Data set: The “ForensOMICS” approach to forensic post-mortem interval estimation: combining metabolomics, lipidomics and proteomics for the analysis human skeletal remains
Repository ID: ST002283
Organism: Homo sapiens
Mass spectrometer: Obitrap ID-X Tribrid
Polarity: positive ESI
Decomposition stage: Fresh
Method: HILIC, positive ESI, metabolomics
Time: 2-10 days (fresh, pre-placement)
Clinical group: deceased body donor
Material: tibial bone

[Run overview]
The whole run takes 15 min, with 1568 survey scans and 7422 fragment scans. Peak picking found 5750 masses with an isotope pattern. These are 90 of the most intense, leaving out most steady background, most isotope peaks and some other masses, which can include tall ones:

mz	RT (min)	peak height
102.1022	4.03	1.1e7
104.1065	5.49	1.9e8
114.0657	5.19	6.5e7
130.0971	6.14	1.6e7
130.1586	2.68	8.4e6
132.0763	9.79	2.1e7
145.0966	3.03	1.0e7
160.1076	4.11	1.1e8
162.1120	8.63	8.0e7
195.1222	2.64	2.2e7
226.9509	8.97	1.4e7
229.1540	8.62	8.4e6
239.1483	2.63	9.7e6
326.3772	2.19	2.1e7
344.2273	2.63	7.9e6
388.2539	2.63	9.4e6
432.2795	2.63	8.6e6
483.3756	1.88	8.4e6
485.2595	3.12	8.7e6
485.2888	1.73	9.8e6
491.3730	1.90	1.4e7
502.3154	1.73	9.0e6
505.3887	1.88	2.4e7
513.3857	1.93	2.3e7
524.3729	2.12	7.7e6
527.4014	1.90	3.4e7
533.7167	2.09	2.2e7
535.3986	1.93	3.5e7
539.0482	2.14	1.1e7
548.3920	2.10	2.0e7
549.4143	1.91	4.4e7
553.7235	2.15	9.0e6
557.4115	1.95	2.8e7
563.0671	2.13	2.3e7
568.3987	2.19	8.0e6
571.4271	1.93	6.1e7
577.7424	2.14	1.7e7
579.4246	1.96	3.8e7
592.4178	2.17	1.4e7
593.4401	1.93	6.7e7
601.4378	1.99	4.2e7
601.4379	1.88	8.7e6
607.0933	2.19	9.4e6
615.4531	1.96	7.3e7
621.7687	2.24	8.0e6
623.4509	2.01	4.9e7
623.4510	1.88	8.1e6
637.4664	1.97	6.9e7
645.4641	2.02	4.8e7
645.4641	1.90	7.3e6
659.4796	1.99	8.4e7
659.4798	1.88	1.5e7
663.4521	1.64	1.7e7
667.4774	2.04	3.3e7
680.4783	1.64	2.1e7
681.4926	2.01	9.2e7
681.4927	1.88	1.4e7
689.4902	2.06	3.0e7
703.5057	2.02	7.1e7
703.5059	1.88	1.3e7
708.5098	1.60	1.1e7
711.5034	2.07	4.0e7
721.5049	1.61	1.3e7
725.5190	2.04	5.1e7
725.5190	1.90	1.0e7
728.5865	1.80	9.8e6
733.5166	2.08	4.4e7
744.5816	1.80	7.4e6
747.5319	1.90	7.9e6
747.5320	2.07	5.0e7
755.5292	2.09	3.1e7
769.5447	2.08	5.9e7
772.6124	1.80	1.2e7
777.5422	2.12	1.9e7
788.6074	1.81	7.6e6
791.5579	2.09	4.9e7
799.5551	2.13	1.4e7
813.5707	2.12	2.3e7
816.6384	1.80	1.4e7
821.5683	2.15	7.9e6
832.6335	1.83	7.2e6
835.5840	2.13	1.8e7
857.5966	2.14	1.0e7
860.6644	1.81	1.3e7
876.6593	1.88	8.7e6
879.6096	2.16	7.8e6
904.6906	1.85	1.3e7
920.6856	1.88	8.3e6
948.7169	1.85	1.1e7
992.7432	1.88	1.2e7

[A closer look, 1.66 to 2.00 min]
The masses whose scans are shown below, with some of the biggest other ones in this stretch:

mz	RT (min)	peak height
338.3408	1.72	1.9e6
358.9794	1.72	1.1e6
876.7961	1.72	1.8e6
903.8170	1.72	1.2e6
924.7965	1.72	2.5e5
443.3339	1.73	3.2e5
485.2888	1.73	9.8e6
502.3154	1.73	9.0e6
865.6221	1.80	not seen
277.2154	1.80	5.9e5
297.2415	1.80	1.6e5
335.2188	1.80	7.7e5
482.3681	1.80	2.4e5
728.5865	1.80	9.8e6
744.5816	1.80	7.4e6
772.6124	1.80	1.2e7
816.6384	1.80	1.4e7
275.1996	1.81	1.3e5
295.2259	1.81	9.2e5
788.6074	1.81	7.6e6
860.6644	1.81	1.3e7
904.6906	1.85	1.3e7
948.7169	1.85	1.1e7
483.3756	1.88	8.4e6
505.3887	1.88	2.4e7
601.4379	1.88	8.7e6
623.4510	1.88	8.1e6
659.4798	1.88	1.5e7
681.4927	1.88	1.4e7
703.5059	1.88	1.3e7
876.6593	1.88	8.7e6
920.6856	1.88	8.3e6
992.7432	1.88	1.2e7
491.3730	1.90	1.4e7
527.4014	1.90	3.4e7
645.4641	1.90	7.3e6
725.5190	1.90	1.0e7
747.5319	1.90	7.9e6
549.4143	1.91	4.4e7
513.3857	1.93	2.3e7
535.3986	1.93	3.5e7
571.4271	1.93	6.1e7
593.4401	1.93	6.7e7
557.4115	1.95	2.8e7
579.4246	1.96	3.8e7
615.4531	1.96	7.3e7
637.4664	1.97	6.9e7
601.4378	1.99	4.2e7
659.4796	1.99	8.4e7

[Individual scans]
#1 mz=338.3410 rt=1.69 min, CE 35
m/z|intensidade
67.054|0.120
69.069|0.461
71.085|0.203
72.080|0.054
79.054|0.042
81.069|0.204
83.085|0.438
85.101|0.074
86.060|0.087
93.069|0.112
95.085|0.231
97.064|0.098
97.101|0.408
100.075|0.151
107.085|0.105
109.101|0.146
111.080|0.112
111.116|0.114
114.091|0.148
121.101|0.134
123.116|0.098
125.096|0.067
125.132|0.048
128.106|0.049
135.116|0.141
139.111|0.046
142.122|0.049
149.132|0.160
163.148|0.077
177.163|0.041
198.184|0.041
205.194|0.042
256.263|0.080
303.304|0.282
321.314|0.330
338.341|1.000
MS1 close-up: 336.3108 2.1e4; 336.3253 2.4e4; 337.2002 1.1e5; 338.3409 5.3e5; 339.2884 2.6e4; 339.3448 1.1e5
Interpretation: C22H44NO+; most likely C22H43NO as [M+H]+. No structure assigned. Class: Fatty Acyls.
Annotated peaks:
- 67.054 = C5H7+
- 69.069 = C5H9+
- 71.085 = C5H11+
- 72.080 = C4H10N+
- 79.054 = C6H7+
- 81.069 = C6H9+
- 83.085 = C6H11+
- 85.101 = C6H13+
- 86.060 = C4H8NO+
- 93.069 = C7H9+
- 95.085 = C7H11+
- 97.064 = C6H9O+
- 97.101 = C7H13+
- 100.075 = C5H10NO+
- 107.085 = C8H11+
- 109.101 = C8H13+
- 111.080 = C7H11O+
- 111.116 = C8H15+
- 114.091 = C6H12NO+
- 121.101 = C9H13+
- 123.116 = C9H15+
- 125.096 = C8H13O+
- 125.132 = C9H17+
- 128.106 = C7H14NO+
- 135.116 = C10H15+
- 139.111 = C9H15O+ loss of C13H29N
- 142.122 = C8H16NO+ loss of C14H28
- 149.132 = C11H17+
- 163.148 = C12H19+
- 177.163 = C13H21+
- 198.184 = C12H24NO+ loss of C10H20
- 256.263 = C16H34NO+ loss of C6H10
- 303.304 = C22H39+ loss of H2O + NH3
- 321.314 = C22H41O+ loss of NH3
- 338.341 = C22H44NO+ precursor

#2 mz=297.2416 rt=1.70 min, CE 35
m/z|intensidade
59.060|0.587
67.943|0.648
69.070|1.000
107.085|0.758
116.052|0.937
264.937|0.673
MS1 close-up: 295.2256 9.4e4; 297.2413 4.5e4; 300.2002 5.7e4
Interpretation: Tentative composition C18H33O3+. Some main peaks are unassigned, so the spectrum may be mixed.

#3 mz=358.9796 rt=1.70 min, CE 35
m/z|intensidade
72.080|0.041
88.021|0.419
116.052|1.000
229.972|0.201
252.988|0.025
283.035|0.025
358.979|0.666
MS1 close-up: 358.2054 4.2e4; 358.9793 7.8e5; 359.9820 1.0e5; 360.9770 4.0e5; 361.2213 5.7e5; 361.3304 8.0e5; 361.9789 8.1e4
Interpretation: Likely aluminium adduct ion: AlC15H8O7S+.

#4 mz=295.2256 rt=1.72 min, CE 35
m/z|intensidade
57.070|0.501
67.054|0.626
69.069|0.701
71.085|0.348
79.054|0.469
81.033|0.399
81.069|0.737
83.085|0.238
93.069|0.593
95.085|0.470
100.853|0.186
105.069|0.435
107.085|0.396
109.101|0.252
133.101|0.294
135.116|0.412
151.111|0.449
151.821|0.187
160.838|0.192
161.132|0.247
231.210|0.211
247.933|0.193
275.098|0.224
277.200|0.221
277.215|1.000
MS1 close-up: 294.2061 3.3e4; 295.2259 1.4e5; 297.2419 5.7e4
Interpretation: Likely the lipid FA 18:3;O (C18H30O3, [M+H]+).
Annotated peaks:
- 57.070 = C4H9+
- 67.054 = C5H7+
- 69.069 = C5H9+
- 71.085 = C5H11+
- 79.054 = C6H7+
- 81.033 = C5H5O+
- 81.069 = C6H9+
- 83.085 = C6H11+
- 93.069 = C7H9+
- 95.085 = C7H11+
- 105.069 = C8H9+ loss of C10H22O3
- 107.085 = C8H11+ loss of C10H20O3
- 109.101 = C8H13+ loss of C10H18O3
- 133.101 = C10H13+ loss of C8H18O3
- 135.116 = C10H15+ loss of C8H16O3
- 151.111 = C10H15O+ loss of C8H16O2
- 161.132 = C12H17+ loss of C6H14O3
- 231.210 = C17H27+ loss of CH2O2 + H2O
- 277.215 = C18H29O2+ loss of H2O

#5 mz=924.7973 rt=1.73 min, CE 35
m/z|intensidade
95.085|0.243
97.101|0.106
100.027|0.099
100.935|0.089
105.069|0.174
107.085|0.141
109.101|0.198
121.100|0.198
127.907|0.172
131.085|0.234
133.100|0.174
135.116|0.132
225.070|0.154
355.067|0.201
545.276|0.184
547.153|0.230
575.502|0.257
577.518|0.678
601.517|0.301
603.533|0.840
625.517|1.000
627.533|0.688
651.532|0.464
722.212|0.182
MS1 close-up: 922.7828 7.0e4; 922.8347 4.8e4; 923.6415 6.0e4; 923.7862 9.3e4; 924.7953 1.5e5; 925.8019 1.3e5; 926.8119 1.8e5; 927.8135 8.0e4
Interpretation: Tentative composition C59H106NO6+.
Annotated peaks:
- 95.085 = C7H11+
- 97.101 = C7H13+
- 105.069 = C8H9+
- 107.085 = C8H11+
- 109.101 = C8H13+
- 121.100 = C9H13+
- 131.085 = C10H11+
- 133.100 = C10H13+
- 135.116 = C10H15+
- 575.502 = C37H67O4+
- 577.518 = C37H69O4+
- 601.517 = C39H69O4+
- 603.533 = C39H71O4+
- 625.517 = C41H69O4+
- 627.533 = C41H71O4+
- 651.532 = C43H71O4+

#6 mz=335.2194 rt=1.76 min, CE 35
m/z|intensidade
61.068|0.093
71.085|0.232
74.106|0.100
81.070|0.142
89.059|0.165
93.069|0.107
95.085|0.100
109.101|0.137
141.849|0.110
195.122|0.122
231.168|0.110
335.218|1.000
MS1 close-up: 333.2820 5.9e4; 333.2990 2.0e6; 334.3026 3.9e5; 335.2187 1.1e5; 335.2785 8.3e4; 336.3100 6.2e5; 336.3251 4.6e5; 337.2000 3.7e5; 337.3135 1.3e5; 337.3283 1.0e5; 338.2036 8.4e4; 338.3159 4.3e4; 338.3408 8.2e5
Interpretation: C20H31O4+; most likely C20H30O4 as [M+H]+. No structure assigned. This scan alone may not settle the call.
Annotated peaks:
- 71.085 = C5H11+
- 81.070 = C6H9+
- 93.069 = C7H9+
- 95.085 = C7H11+
- 109.101 = C8H13+
- 335.218 = C20H31O4+ precursor

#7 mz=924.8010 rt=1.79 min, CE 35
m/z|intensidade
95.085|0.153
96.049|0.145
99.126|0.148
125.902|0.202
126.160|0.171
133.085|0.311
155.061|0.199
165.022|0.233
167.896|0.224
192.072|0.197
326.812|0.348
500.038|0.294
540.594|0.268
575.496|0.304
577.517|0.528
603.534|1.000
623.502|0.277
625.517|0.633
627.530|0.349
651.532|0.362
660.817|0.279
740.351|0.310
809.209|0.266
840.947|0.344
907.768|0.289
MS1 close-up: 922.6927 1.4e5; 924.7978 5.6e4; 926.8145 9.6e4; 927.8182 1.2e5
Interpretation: Tentative composition C59H106NO6+.

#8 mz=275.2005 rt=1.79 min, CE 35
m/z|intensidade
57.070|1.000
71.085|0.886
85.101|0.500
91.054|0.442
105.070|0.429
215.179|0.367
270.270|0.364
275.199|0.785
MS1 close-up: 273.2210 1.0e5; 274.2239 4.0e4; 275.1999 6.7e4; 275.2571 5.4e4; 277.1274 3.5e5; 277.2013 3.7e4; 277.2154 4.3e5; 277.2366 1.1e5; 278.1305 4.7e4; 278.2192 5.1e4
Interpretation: Tentative composition C18H27O2+.
Annotated peaks:
- 57.070 = C4H9+
- 71.085 = C5H11+
- 85.101 = C6H13+ loss of C12H14O2
- 91.054 = C7H7+ loss of C11H20O2
- 105.070 = C8H9+ loss of C10H18O2
- 215.179 = C16H23+ loss of C2H4O2
- 275.199 = C18H27O2+ precursor

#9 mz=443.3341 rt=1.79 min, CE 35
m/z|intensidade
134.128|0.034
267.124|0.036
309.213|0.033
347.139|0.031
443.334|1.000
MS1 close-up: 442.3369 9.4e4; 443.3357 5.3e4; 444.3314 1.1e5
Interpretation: Tentative composition C23H48NaO6+. Another ion of the same compound would help confirm this.

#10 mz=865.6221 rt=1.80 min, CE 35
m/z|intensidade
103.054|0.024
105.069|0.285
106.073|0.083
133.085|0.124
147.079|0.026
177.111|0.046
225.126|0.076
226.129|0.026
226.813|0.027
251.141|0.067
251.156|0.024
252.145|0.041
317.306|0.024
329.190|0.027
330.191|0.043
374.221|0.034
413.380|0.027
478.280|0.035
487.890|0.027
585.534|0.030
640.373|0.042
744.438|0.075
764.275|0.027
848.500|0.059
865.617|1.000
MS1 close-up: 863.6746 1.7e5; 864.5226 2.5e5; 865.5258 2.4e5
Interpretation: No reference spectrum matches. No confident formula.

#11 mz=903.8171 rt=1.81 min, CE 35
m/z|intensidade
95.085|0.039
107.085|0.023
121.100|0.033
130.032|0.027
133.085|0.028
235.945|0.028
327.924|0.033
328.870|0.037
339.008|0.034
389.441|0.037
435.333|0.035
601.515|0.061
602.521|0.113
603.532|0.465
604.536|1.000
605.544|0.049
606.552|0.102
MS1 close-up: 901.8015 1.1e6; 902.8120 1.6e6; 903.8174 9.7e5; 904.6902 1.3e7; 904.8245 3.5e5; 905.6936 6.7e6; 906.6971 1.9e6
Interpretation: Ion formula C57H108NO6+; adduct and structure open. The selected precursor is its M+1 isotope peak.

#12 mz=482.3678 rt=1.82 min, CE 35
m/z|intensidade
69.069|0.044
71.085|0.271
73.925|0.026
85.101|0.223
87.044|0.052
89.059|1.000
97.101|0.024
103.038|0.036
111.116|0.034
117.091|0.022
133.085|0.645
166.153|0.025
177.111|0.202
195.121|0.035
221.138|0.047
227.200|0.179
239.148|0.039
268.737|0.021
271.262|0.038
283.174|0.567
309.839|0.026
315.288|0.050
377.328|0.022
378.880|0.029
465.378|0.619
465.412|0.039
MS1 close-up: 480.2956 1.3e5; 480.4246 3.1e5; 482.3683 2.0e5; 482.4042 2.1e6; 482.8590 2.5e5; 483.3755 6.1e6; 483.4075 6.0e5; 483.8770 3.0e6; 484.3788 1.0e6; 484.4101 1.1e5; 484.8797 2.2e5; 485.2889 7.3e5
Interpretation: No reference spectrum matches. No confident formula. The spectrum may be mixed.

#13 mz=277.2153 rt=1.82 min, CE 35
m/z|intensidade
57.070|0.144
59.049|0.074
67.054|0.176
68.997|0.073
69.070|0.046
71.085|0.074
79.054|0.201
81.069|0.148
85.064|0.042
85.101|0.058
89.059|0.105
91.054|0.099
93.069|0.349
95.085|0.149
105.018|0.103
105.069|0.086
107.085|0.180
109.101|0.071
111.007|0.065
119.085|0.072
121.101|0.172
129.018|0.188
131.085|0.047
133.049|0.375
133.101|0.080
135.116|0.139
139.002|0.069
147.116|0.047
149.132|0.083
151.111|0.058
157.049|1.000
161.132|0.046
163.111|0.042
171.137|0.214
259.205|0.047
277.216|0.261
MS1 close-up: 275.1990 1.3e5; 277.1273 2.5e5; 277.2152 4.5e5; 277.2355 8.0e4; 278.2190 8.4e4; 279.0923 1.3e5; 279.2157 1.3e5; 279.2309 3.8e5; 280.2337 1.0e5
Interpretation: Comes out with scan 4, and the two masses fit one molecule, C18H30O3, as [M+H]+ there and [M+H-H2O]+ here. That would make the ion C18H29O2+.
Annotated peaks:
- 57.070 = C4H9+
- 59.049 = C3H7O+
- 67.054 = C5H7+
- 68.997 = C3HO2+
- 69.070 = C5H9+
- 71.085 = C5H11+
- 79.054 = C6H7+ loss of C12H22O2
- 81.069 = C6H9+ loss of C12H20O2
- 85.064 = C5H9O+ loss of C13H20O
- 85.101 = C6H13+ loss of C12H16O2
- 91.054 = C7H7+ loss of C11H22O2
- 93.069 = C7H9+ loss of C11H20O2
- 95.085 = C7H11+ loss of C11H18O2
- 105.069 = C8H9+ loss of C10H20O2
- 107.085 = C8H11+ loss of C10H18O2
- 109.101 = C8H13+ loss of C10H16O2
- 119.085 = C9H11+ loss of C9H18O2
- 121.101 = C9H13+ loss of C9H16O2
- 131.085 = C10H11+ loss of C8H18O2
- 133.101 = C10H13+ loss of C8H16O2
- 135.116 = C10H15+ loss of C8H14O2
- 147.116 = C11H15+ loss of C7H14O2
- 149.132 = C11H17+ loss of C7H12O2
- 151.111 = C10H15O+ loss of C8H14O
- 161.132 = C12H17+ loss of C6H12O2
- 163.111 = C11H15O+ loss of C7H14O
- 171.137 = C10H19O2+ loss of C8H10
- 259.205 = C18H27O+ loss of H2O
- 277.216 = C18H29O2+ precursor

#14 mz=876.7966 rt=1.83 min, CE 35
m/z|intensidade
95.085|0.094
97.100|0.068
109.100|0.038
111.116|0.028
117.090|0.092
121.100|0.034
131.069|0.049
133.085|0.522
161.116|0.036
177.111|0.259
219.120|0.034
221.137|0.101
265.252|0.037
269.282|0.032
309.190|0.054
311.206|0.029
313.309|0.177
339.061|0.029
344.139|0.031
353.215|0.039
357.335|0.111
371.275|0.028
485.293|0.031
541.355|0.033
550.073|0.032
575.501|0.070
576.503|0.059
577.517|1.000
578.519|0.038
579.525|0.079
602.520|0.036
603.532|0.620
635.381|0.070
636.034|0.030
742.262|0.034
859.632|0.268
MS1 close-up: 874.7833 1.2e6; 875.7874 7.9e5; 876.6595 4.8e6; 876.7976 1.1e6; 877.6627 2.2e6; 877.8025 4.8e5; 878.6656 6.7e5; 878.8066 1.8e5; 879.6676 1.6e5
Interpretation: Tentative composition C55H106NO6+. The spectrum may be mixed.
Annotated peaks:
- 95.085 = C7H11+
- 97.100 = C7H13+
- 117.090 = C6H13O2+
- 131.069 = C6H11O3+
- 313.309 = C20H41O2+
- 357.335 = C22H45O3+
- 575.501 = C37H67O4+
- 577.517 = C37H69O4+
- 603.532 = C39H71O4+

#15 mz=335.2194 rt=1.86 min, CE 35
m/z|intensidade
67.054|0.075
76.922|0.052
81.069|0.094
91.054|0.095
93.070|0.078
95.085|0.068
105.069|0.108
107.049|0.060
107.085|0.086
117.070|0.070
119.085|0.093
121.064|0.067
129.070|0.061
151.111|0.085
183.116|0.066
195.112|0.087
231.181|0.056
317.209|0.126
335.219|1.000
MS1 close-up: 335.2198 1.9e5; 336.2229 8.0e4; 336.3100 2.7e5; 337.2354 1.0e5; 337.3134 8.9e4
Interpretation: C20H31O4+; most likely C20H30O4 as [M+H]+. No structure assigned. This scan alone may not settle the call.
Annotated peaks:
- 67.054 = C5H7+
- 81.069 = C6H9+
- 91.054 = C7H7+
- 93.070 = C7H9+
- 95.085 = C7H11+
- 105.069 = C8H9+
- 107.049 = C7H7O+
- 107.085 = C8H11+
- 117.070 = C9H9+
- 119.085 = C9H11+
- 121.064 = C8H9O+
- 129.070 = C10H9+
- 151.111 = C10H15O+ loss of C10H16O3
- 183.116 = C14H15+
- 317.209 = C20H29O3+ loss of H2O
- 335.219 = C20H31O4+ precursor

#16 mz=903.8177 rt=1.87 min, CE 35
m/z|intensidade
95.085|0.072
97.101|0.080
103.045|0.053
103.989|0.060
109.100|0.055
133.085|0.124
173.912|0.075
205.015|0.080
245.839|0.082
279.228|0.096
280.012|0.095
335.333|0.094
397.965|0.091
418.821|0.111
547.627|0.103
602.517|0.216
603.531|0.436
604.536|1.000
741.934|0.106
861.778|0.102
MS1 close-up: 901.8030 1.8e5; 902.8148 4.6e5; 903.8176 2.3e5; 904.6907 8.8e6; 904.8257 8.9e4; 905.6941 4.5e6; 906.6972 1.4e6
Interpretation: Ion formula C57H108NO6+; adduct and structure open. The selected precursor is its M+1 isotope peak.

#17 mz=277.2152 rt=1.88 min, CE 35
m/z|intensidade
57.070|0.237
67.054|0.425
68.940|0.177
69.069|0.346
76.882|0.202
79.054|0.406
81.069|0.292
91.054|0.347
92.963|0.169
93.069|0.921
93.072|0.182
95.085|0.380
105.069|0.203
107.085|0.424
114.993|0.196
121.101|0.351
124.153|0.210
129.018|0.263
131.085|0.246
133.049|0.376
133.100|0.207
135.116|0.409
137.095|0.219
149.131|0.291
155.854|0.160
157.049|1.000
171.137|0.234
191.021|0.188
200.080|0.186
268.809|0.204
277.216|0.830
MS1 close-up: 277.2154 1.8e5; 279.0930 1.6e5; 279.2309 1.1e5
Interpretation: Appears at about the same time as scan 4, and the two masses fit one molecule, C18H30O3, as [M+H]+ there and [M+H-H2O]+ here. That would make the ion C18H29O2+.
Annotated peaks:
- 57.070 = C4H9+
- 67.054 = C5H7+
- 69.069 = C5H9+
- 79.054 = C6H7+ loss of C12H22O2
- 81.069 = C6H9+ loss of C12H20O2
- 91.054 = C7H7+ loss of C11H22O2
- 93.069 = C7H9+ loss of C11H20O2
- 95.085 = C7H11+ loss of C11H18O2
- 105.069 = C8H9+ loss of C10H20O2
- 107.085 = C8H11+ loss of C10H18O2
- 121.101 = C9H13+ loss of C9H16O2
- 131.085 = C10H11+ loss of C8H18O2
- 133.100 = C10H13+ loss of C8H16O2
- 135.116 = C10H15+ loss of C8H14O2
- 137.095 = C9H13O+ loss of C9H16O
- 149.131 = C11H17+ loss of C7H12O2
- 171.137 = C10H19O2+ loss of C8H10
- 277.216 = C18H29O2+ precursor

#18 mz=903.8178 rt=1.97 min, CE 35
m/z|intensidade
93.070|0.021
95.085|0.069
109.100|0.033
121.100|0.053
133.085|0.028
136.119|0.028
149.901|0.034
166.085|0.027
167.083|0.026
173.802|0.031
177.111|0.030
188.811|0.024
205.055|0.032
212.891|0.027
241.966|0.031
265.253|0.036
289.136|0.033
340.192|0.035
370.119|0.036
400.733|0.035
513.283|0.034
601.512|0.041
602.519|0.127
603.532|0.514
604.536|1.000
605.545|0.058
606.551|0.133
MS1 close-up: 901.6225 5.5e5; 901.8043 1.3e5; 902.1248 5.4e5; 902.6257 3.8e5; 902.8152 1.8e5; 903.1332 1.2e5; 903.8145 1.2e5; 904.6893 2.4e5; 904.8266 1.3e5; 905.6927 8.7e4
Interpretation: Ion formula C57H108NO6+; adduct and structure open. The selected precursor is its M+1 isotope peak.

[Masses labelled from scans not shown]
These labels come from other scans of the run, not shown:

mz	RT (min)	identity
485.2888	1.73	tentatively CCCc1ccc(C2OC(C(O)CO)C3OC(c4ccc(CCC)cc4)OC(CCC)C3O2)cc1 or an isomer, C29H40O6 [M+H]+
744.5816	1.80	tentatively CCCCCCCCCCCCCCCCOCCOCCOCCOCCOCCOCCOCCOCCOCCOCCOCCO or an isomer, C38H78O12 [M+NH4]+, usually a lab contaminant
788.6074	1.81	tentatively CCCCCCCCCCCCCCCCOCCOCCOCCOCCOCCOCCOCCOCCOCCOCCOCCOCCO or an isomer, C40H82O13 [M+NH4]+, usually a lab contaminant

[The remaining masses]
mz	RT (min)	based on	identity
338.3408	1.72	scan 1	probably C22H43NO [M+H]+
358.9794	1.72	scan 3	probably an aluminium adduct ion
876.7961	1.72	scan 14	tentatively C55H106NO6+ (the spectrum may be mixed)
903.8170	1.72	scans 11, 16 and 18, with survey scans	probably an isotope peak of 902.8120
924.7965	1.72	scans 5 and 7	tentatively C59H106NO6+
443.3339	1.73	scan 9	tentatively C23H48NaO6+
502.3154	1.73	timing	probably [M+NH4]+ of the molecule that gives 485.2888 (C29H40O6)
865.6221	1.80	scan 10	no label
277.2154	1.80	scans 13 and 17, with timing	probably [M+H-H2O]+ of the molecule that gives 295.2259 (likely FA 18:3;O)
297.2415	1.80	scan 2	tentatively C18H33O3+ (the spectrum may be mixed)
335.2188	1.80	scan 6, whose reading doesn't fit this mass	no label
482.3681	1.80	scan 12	no label
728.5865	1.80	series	likely an ethoxylated polymer, in a series 44.026 Da apart in neutral mass
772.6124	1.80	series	likely an ethoxylated polymer, in a series 44.026 Da apart in neutral mass
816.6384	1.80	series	likely an ethoxylated polymer, in a series 44.026 Da apart in neutral mass
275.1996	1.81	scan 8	tentatively C18H27O2+
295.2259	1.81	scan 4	likely FA 18:3;O, C18H30O3 [M+H]+
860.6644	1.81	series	likely an ethoxylated polymer, in a series 44.026 Da apart in neutral mass
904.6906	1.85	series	likely an ethoxylated polymer, in a series 44.026 Da apart in neutral mass
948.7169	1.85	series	likely an ethoxylated polymer, in a series 44.026 Da apart in neutral mass
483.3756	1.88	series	likely an ethoxylated polymer, in a series 44.026 Da apart in neutral mass
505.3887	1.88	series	likely an ethoxylated polymer, in a series 44.026 Da apart in neutral mass
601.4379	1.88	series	likely an ethoxylated polymer, in a series 44.026 Da apart in neutral mass
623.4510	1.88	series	likely an ethoxylated polymer, in a series 44.026 Da apart in neutral mass
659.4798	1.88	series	likely an ethoxylated polymer, in a series 44.026 Da apart in neutral mass
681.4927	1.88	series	likely an ethoxylated polymer, in a series 44.026 Da apart in neutral mass
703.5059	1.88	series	likely an ethoxylated polymer, in a series 44.026 Da apart in neutral mass
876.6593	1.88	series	likely an ethoxylated polymer, in a series 44.026 Da apart in neutral mass
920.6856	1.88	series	likely an ethoxylated polymer, in a series 44.026 Da apart in neutral mass
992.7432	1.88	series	likely an ethoxylated polymer, in a series 44.026 Da apart in neutral mass
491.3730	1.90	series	likely an ethoxylated polymer, in a series 44.026 Da apart in neutral mass
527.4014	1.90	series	likely an ethoxylated polymer, in a series 44.026 Da apart in neutral mass
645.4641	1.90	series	likely an ethoxylated polymer, in a series 44.026 Da apart in neutral mass
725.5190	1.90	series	likely an ethoxylated polymer, in a series 44.026 Da apart in neutral mass
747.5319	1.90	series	likely an ethoxylated polymer, in a series 44.026 Da apart in neutral mass
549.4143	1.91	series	likely an ethoxylated polymer, in a series 44.026 Da apart in neutral mass
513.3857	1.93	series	likely an ethoxylated polymer, in a series 44.026 Da apart in neutral mass
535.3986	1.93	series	likely an ethoxylated polymer, in a series 44.026 Da apart in neutral mass
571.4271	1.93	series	likely an ethoxylated polymer, in a series 44.026 Da apart in neutral mass
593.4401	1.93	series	likely an ethoxylated polymer, in a series 44.026 Da apart in neutral mass
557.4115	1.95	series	likely an ethoxylated polymer, in a series 44.026 Da apart in neutral mass
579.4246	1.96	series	likely an ethoxylated polymer, in a series 44.026 Da apart in neutral mass
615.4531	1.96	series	likely an ethoxylated polymer, in a series 44.026 Da apart in neutral mass
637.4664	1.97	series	likely an ethoxylated polymer, in a series 44.026 Da apart in neutral mass
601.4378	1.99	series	likely an ethoxylated polymer, in a series 44.026 Da apart in neutral mass
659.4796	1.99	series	likely an ethoxylated polymer, in a series 44.026 Da apart in neutral mass

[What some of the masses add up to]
- At 1.73 min, 2 masses probably come from one molecule, tentatively CCCc1ccc(C2OC(C(O)CO)C3OC(c4ccc(CCC)cc4)OC(CCC)C3O2)cc1 or an isomer (C29H40O6): 485.2888 [M+H]+ and 502.3154 [M+NH4]+.
- At 1.81 min, 2 masses probably come from one molecule, likely FA 18:3;O (C18H30O3): 295.2259 [M+H]+ and 277.2154 [M+H-H2O]+.